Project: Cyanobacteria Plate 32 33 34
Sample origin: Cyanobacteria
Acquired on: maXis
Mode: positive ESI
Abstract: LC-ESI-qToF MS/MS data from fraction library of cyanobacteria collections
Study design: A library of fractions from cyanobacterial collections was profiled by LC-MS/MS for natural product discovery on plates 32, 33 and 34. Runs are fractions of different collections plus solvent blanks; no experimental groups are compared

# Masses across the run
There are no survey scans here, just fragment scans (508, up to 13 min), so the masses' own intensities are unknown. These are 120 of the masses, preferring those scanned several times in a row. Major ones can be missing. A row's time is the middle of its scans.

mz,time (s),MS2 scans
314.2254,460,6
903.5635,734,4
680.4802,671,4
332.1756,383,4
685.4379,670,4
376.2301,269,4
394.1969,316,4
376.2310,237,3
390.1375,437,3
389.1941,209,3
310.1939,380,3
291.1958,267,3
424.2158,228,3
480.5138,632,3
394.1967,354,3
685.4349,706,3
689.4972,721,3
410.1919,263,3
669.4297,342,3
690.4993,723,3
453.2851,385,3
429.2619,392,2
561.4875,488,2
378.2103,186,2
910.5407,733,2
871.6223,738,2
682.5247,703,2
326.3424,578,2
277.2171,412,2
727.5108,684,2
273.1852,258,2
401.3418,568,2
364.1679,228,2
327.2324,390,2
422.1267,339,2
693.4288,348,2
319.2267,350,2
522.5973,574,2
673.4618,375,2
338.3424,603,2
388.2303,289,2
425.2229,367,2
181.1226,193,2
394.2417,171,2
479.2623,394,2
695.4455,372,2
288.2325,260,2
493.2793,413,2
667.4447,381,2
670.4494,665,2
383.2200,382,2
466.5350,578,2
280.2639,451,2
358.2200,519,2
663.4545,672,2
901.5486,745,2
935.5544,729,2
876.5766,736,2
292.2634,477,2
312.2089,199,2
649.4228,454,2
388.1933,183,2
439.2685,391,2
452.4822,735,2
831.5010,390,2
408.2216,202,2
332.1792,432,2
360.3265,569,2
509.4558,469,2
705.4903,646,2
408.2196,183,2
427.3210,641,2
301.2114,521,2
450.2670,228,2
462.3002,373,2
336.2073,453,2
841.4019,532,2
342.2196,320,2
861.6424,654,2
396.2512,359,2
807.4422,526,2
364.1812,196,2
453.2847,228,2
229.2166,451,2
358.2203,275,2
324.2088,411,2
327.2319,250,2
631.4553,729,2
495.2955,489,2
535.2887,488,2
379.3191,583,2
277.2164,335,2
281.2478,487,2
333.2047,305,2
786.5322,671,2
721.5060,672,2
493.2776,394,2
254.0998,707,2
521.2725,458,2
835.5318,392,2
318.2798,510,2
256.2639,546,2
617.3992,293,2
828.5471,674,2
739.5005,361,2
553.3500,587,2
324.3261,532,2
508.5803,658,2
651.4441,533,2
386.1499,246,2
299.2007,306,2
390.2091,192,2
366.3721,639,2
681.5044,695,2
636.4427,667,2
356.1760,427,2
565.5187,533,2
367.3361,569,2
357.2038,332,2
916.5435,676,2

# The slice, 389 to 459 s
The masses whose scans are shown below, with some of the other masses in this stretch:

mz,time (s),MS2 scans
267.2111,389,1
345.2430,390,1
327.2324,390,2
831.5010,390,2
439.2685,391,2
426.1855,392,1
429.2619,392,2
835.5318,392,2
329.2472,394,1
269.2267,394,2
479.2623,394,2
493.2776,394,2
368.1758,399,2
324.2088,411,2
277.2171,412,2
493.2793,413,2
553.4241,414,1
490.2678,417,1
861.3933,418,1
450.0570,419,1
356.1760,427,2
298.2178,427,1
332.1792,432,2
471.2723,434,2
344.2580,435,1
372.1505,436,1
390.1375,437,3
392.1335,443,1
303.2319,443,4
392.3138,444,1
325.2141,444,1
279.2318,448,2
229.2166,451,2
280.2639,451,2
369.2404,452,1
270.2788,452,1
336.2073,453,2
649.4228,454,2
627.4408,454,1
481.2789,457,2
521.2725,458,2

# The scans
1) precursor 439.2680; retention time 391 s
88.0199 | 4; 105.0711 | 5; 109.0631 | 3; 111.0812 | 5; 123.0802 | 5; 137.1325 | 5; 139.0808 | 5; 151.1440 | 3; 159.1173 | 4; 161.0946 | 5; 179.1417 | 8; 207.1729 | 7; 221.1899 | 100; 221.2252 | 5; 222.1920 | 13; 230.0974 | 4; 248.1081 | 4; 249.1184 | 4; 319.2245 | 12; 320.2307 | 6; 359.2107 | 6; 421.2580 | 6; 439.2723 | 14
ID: Tentative composition C24H39O7+. Confidence 0.64.
Peaks: 111.0812 C7H11O+; 123.0802 C8H11O+; 137.1325 C10H17+; 207.1729 C14H23O+; 221.1899 C15H25O+; 221.2252 C16H29+; 319.2245 C20H31O3+; 421.2580 C24H37O6+ (loss of H2O); 439.2723 C24H39O7+ (precursor)

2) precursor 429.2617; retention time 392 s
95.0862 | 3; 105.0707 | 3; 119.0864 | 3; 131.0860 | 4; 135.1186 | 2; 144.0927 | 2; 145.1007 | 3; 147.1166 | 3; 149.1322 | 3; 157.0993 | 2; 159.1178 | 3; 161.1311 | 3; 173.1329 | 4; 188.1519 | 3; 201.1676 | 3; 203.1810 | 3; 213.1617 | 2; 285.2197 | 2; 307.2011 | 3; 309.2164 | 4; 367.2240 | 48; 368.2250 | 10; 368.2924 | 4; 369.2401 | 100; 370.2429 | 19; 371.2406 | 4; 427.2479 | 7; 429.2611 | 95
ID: Ion C24H38NaO5+, likely [M+Na]+ of C24H38O5; structure open. Confidence 0.93.
Peaks: 131.0860 C10H11+; 369.2401 C22H34NaO3+ (loss of C2H4O2); 429.2611 C24H38NaO5+ (precursor)

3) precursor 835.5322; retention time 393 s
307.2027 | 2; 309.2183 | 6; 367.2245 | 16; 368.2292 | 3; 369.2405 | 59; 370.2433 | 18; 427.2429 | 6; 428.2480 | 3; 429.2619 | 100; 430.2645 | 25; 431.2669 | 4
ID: Elutes with scan 2, and the two masses fit one molecule, C24H38O5, as [M+Na]+ there and [2M+Na]+ here. That would make the ion C48H76NaO10+.
Peaks: 309.2183 C20H30NaO+

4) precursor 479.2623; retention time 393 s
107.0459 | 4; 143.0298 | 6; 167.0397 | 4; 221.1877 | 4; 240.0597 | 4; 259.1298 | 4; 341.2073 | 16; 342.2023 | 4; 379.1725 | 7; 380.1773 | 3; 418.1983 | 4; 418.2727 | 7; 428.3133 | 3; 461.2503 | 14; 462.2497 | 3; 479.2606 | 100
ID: Ion C24H40NaO8+, likely [M+Na]+ of C24H40O8; structure open. Confidence 0.85.
Peaks: 107.0459 C5H8NaO+; 221.1877 C13H26NaO+; 259.1298 C14H20NaO3+; 341.2073 C20H30NaO3+; 379.1725 C18H28NaO7+; 461.2503 C24H38NaO7+ (loss of H2O); 479.2606 C24H40NaO8+ (precursor)

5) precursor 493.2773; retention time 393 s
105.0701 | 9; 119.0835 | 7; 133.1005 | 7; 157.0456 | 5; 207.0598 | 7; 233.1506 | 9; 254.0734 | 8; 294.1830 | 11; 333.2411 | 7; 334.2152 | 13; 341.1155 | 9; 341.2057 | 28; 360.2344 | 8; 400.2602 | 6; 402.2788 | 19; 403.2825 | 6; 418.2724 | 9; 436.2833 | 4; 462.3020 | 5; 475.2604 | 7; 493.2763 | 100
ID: Tentative composition C25H42NaO8+. Confidence 0.66.
Peaks: 105.0701 C8H9+; 133.1005 C10H13+; 233.1506 C13H22NaO2+; 294.1830 C17H26O4+•; 334.2152 C20H30O4+•; 402.2788 C25H38O4+•; 418.2724 C25H38O5+•; 436.2833 C25H40O6+•; 493.2763 C25H42NaO8+ (precursor)

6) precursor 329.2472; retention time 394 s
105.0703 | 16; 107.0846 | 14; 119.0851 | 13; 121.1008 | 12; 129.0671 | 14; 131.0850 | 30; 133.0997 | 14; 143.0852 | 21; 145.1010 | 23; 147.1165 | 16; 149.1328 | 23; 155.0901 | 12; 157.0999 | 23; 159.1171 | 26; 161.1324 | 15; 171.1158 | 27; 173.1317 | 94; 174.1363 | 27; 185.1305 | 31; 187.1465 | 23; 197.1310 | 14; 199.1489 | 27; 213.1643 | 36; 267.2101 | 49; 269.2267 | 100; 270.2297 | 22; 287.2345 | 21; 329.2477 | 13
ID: The ion is C22H33O2+. Confidence 1.00.
Peaks: 105.0703 C8H9+; 107.0846 C8H11+; 119.0851 C9H11+; 121.1008 C9H13+; 131.0850 C10H11+; 143.0852 C11H11+; 145.1010 C11H13+; 147.1165 C11H15+; 149.1328 C11H17+; 159.1171 C12H15+; 161.1324 C12H17+; 171.1158 C13H15+; 173.1317 C13H17+; 199.1489 C15H19+; 213.1643 C16H21+; 267.2101 C20H27+ (loss of C2H6O2); 269.2267 C20H29+ (loss of C2H4O2); 329.2477 C22H33O2+ (precursor)

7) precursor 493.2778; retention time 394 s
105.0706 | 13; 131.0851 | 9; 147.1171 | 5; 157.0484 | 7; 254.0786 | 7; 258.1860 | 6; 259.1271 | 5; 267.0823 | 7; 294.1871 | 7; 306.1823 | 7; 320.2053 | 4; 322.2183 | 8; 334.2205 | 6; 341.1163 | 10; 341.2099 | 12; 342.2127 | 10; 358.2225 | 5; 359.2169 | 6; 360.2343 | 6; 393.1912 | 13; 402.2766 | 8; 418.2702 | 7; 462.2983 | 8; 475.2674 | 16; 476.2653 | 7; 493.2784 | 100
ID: Tentative composition C25H42NaO8+. Confidence 0.53.
Peaks: 105.0706 C8H9+; 131.0851 C10H11+; 147.1171 C11H15+; 157.0484 C7H9O4+; 254.0786 C12H14O6+•; 267.0823 C11H16NaO6+; 306.1823 C18H26O4+•; 359.2169 C20H32NaO4+; 402.2766 C25H38O4+•; 475.2674 C25H40NaO7+ (loss of H2O); 493.2784 C25H42NaO8+ (precursor)

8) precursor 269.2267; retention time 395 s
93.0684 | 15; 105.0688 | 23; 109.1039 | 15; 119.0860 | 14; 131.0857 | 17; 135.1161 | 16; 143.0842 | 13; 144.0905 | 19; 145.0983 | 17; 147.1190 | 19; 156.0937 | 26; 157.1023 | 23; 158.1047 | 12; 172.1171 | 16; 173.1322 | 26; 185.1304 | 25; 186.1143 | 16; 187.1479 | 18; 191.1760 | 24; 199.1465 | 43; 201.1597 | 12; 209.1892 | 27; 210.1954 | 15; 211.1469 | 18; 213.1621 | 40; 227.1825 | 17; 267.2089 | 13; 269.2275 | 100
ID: The ion is C20H29+. This scan alone may not settle the call.

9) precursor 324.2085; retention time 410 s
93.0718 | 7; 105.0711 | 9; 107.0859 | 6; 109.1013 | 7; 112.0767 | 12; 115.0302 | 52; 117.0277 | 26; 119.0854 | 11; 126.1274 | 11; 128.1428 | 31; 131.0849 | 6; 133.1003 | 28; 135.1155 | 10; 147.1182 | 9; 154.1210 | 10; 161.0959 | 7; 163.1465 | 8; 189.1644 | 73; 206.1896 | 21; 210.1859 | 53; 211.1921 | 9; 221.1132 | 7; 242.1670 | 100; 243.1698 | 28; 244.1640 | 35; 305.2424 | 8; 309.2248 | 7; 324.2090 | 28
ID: Fragments with one fitting formula: 131.0849 C10H11+, 128.1428 C8H18N+, 126.1274 C8H16N+, 119.0854 C9H11+, 112.0767 C6H10NO+, 109.1013 C8H13+, 107.0859 C8H11+. Candidate ion formulas, none certain: C19H31ClNO+, score 0.09. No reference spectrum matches.

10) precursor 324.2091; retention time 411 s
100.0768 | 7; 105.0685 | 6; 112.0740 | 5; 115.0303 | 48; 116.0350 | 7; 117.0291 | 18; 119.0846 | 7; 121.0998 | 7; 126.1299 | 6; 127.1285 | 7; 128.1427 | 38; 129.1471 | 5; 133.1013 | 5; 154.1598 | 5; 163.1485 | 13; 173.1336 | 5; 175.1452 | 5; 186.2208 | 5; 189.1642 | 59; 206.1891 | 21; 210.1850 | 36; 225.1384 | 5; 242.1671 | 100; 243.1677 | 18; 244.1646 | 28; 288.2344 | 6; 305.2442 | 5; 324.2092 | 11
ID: Fragments with one fitting formula: 163.1485 C12H19+, 133.1013 C10H13+, 128.1427 C8H18N+. Candidate ion formulas, none certain: C19H31ClNO+, score 0.16. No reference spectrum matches.

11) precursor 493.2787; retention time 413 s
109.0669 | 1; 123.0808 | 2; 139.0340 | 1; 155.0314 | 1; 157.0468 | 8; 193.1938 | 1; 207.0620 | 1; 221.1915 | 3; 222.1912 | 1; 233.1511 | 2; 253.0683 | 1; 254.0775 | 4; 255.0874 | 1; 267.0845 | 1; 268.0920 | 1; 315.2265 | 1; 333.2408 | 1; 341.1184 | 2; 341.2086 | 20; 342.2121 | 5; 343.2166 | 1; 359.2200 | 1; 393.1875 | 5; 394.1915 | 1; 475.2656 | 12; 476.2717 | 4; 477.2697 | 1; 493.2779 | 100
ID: Ion C25H42NaO8+, likely [M+Na]+ of C25H42O8; structure open. Confidence 0.82.
Peaks: 123.0808 C8H11O+; 157.0468 C5H10NaO4+; 207.0620 C9H12NaO4+; 233.1511 C13H22NaO2+; 253.0683 C10H14NaO6+; 341.1184 C14H22NaO8+; 393.1875 C19H30NaO7+; 475.2656 C25H40NaO7+ (loss of H2O); 493.2779 C25H42NaO8+ (precursor)
Candidates for C25H42O8 [M+Na]+, with the chance of each: 16% CCCCCC(O)C=CC1C(=O)CC(O)C1CCCCCCC(=O)OC(CO)COC(C)=O; 13% CCCCCC(O)C=CC1C(=O)CC(O)C1CCCCCCC(=O)OCC(CO)OC(C)=O; 10% CCCCCC(O)C=CC1C(=O)CC(O)C1CCCCCCC(=O)OCC(O)COC(C)=O; 61% not listed

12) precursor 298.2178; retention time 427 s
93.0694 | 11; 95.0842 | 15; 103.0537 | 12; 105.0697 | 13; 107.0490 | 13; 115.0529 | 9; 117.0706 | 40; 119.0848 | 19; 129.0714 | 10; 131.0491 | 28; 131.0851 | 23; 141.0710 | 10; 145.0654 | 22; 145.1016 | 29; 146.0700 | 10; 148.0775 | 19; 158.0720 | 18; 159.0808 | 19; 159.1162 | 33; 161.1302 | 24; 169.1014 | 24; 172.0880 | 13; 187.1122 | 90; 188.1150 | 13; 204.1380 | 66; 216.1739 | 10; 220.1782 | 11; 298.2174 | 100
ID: Candidate ion formulas, none certain: C20H28NO+, score 0.77. If right, neutral C20H27NO, [M+H]+. Under C20H28NO+: assigned ions: 216.1739 C15H22N+, 204.1380 C13H18NO+, 187.1122 C13H15O+, 169.1014 C13H13+, 159.1162 C12H15+, 159.0808 C11H11O+, 145.1016 C11H13+, 145.0654 C10H9O+, 131.0851 C10H11+, 131.0491 C9H7O+, 119.0848 C9H11+, 117.0706 C9H9+, 107.0490 C7H7O+, 105.0697 C8H9+, 103.0537 C8H7+, 93.0694 C7H9+. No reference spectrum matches. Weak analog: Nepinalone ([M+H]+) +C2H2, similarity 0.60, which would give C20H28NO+.

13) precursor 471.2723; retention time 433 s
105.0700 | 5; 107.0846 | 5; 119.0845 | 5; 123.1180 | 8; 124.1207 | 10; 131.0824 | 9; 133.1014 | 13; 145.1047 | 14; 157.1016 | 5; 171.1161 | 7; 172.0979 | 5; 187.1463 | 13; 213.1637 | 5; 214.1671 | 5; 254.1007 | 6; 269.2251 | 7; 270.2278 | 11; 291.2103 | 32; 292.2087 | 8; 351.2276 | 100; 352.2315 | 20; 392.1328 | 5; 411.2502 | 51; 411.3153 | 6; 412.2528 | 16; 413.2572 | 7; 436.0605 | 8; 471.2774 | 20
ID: Precursor loses C2H4O2 to 411.2502, C6H12O6 to 291.2103. Fragments with one fitting formula: 157.1016 C12H13+, 133.1014 C10H13+. No formula scored well. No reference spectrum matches.

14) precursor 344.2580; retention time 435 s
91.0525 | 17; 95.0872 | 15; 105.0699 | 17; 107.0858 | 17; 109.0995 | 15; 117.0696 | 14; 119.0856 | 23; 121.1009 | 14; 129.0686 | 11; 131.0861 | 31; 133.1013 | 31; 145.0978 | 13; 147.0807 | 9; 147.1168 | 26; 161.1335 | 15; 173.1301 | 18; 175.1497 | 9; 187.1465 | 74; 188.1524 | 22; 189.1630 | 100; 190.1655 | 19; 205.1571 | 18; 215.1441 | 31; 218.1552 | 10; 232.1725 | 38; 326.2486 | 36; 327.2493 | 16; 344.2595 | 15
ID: Tentative composition C22H34NO2+. Confidence 0.67.
Peaks: 105.0699 C8H9+; 107.0858 C8H11+; 117.0696 C9H9+; 119.0856 C9H11+; 121.1009 C9H13+; 131.0861 C10H11+; 133.1013 C10H13+; 147.0807 C10H11O+; 147.1168 C11H15+; 161.1335 C12H17+; 189.1630 C14H21+; 215.1441 C15H19O+; 218.1552 C14H20NO+; 326.2486 C22H32NO+ (loss of H2O); 344.2595 C22H34NO2+ (precursor)

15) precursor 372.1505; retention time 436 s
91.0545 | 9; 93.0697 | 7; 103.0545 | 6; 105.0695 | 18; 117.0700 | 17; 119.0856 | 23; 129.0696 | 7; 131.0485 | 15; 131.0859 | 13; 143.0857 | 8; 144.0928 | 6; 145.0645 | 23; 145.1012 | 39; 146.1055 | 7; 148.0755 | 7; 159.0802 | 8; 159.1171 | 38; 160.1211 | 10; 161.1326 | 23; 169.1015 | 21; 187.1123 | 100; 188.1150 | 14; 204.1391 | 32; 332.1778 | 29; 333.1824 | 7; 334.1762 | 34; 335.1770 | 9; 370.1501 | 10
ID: Fragments with one fitting formula: 169.1015 C13H13+, 161.1326 C12H17+, 159.1171 C12H15+, 145.1012 C11H13+, 143.0857 C11H11+, 131.0859 C10H11+, 129.0696 C10H9+, 119.0856 C9H11+, 117.0700 C9H9+, 105.0695 C8H9+, 103.0545 C8H7+, 93.0697 C7H9+, 91.0545 C7H7+. Candidate ion formulas, none certain: C13H26NO11+, score 0.29. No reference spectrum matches.

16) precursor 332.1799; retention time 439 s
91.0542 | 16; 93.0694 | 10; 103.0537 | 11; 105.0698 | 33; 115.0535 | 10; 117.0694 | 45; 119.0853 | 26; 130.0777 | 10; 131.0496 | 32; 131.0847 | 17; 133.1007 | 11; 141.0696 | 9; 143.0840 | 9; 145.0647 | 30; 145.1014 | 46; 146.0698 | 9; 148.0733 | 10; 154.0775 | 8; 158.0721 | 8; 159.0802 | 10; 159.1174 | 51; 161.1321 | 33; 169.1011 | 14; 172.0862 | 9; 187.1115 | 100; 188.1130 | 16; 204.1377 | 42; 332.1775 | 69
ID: Fragments with one fitting formula: 172.0862 C10H10N3+, 169.1011 C13H13+, 161.1321 C12H17+, 159.1174 C12H15+, 145.1014 C11H13+, 141.0696 C11H9+, 133.1007 C10H13+, 131.0847 C10H11+, 119.0853 C9H11+, 117.0694 C9H9+, 115.0535 C9H7+, 105.0698 C8H9+, 103.0537 C8H7+, 93.0694 C7H9+, 91.0542 C7H7+. Possible markers: 91.0542 (benzyl or tropylium). Candidate ion formulas, none certain: C18H26N3OS+, score 0.25. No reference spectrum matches.

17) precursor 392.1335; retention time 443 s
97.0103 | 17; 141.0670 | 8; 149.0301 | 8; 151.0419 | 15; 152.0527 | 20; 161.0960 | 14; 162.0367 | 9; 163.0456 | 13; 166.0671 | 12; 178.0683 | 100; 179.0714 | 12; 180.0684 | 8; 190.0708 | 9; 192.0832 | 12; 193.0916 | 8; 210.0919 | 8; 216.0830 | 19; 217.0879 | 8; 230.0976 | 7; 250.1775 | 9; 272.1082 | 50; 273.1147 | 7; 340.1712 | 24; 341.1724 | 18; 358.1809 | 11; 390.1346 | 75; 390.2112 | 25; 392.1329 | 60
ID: Tentative composition C20H23FNO4S+. Confidence 0.56.
Peaks: 97.0103 C5H5S+; 151.0419 C5H11O3S+; 152.0527 C8H10NS+; 161.0960 C11H13O+; 162.0367 C9H8NS+; 166.0671 C9H9FNO+; 180.0684 C6H14NO3S+; 190.0708 C8H13FNOS+; 192.0832 C11H14NS+; 392.1329 C20H23FNO4S+ (precursor)
Candidates for C20H22FNO4S [M+H]+, with the chance of each: 15% COc1nccc(C2=CCC(COS(=O)(=O)c3ccc(C)cc3)CC2)c1F; 85% not listed

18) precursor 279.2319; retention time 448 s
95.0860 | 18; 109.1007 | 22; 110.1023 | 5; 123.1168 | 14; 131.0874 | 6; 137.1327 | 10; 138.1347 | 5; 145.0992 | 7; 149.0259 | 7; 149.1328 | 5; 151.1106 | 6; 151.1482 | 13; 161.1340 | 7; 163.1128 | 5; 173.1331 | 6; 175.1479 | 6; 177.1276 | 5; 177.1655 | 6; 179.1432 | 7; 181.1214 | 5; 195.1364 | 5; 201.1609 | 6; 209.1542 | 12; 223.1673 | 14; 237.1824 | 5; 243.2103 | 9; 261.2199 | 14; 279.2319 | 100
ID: The ion is C18H31O2+. Confidence 1.00.
Peaks: 95.0860 C7H11+; 109.1007 C8H13+; 123.1168 C9H15+; 137.1327 C10H17+; 149.1328 C11H17+; 151.1106 C10H15O+; 151.1482 C11H19+; 175.1479 C13H19+; 177.1276 C12H17O+; 179.1432 C12H19O+; 181.1214 C11H17O2+ (loss of C7H14); 209.1542 C13H21O2+ (loss of C5H10); 243.2103 C18H27+ (loss of 2 H2O); 261.2199 C18H29O+ (loss of H2O); 279.2319 C18H31O2+ (precursor)

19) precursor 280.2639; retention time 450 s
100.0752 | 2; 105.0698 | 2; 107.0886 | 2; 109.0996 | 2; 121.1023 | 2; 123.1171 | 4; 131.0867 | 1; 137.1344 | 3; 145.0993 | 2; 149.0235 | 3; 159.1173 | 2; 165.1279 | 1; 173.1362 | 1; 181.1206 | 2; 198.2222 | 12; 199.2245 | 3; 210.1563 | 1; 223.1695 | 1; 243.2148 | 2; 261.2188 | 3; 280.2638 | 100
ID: Tentative composition C18H34NO+.

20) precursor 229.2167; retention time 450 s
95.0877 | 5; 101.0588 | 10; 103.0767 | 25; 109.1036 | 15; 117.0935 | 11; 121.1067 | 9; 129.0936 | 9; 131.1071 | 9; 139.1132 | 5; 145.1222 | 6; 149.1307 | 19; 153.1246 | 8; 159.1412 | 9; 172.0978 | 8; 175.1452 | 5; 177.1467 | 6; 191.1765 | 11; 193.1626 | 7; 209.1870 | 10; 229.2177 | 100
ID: Ion C14H29O2+, likely [M+H]+ of C14H28O2; structure open.

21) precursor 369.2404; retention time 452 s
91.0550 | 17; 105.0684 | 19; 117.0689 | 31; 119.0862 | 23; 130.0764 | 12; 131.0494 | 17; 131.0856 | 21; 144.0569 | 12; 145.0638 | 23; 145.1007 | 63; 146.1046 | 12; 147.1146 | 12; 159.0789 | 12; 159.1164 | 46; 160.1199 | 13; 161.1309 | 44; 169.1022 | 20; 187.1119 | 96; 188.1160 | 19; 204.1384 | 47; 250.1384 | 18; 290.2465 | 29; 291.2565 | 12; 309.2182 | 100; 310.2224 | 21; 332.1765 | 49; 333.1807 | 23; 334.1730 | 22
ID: Ion C22H34NaO3+, likely [M+Na]+ of C22H34O3; structure open. Confidence 0.92. Class: Prenol lipids. This scan alone may not settle the call.
Peaks: 91.0550 C7H7+; 117.0689 C9H9+; 119.0862 C9H11+; 131.0494 C9H7O+; 131.0856 C10H11+; 144.0569 C10H8O+•; 145.0638 C10H9O+; 145.1007 C11H13+; 159.0789 C9H12NaO+; 159.1164 C12H15+; 169.1022 C13H13+; 187.1119 C13H15O+; 309.2182 C20H30NaO+ (loss of C2H4O2)

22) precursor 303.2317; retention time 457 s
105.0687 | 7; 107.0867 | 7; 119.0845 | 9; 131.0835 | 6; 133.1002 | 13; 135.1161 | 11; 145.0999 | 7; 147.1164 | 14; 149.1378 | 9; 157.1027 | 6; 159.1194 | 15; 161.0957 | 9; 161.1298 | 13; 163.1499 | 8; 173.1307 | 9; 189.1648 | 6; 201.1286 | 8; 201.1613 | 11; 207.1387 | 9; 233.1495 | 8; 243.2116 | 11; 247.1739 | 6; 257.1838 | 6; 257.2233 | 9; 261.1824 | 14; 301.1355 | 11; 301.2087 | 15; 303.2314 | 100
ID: The ion is C20H31O2+.

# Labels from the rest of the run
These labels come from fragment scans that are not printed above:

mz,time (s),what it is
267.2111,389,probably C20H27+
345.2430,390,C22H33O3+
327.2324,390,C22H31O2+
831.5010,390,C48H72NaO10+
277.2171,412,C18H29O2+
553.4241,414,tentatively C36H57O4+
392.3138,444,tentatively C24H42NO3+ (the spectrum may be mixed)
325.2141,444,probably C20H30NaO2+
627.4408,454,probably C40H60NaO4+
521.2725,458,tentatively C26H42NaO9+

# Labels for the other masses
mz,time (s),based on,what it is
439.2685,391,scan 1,tentatively C24H39O7+
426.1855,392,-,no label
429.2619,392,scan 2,probably C24H38O5 [M+Na]+
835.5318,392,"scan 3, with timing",probably [2M+Na]+ of the molecule that gives 429.2619 (C24H38O5)
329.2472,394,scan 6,C22H33O2+
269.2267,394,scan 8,probably C20H29+
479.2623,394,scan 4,probably C24H40O8 [M+Na]+
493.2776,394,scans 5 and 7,tentatively C25H42NaO8+
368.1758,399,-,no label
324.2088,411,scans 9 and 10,no label
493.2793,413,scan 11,probably C25H42O8 [M+Na]+
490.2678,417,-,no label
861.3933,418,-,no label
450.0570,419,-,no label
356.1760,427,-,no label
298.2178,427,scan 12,no label
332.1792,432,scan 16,no label
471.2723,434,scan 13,no label
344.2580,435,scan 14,tentatively C22H34NO2+
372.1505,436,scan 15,no label
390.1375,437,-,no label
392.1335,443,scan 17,tentatively C20H23FNO4S+
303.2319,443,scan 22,probably C20H31O2+
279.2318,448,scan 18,C18H31O2+
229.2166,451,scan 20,probably C14H28O2 [M+H]+
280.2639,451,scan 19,tentatively C18H34NO+
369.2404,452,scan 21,probably C22H34O3 [M+Na]+
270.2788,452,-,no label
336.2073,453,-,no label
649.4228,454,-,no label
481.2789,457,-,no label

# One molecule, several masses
- At 392 s, 2 masses probably come from one molecule, C24H38O5: 429.2619 [M+Na]+ and 835.5318 [2M+Na]+.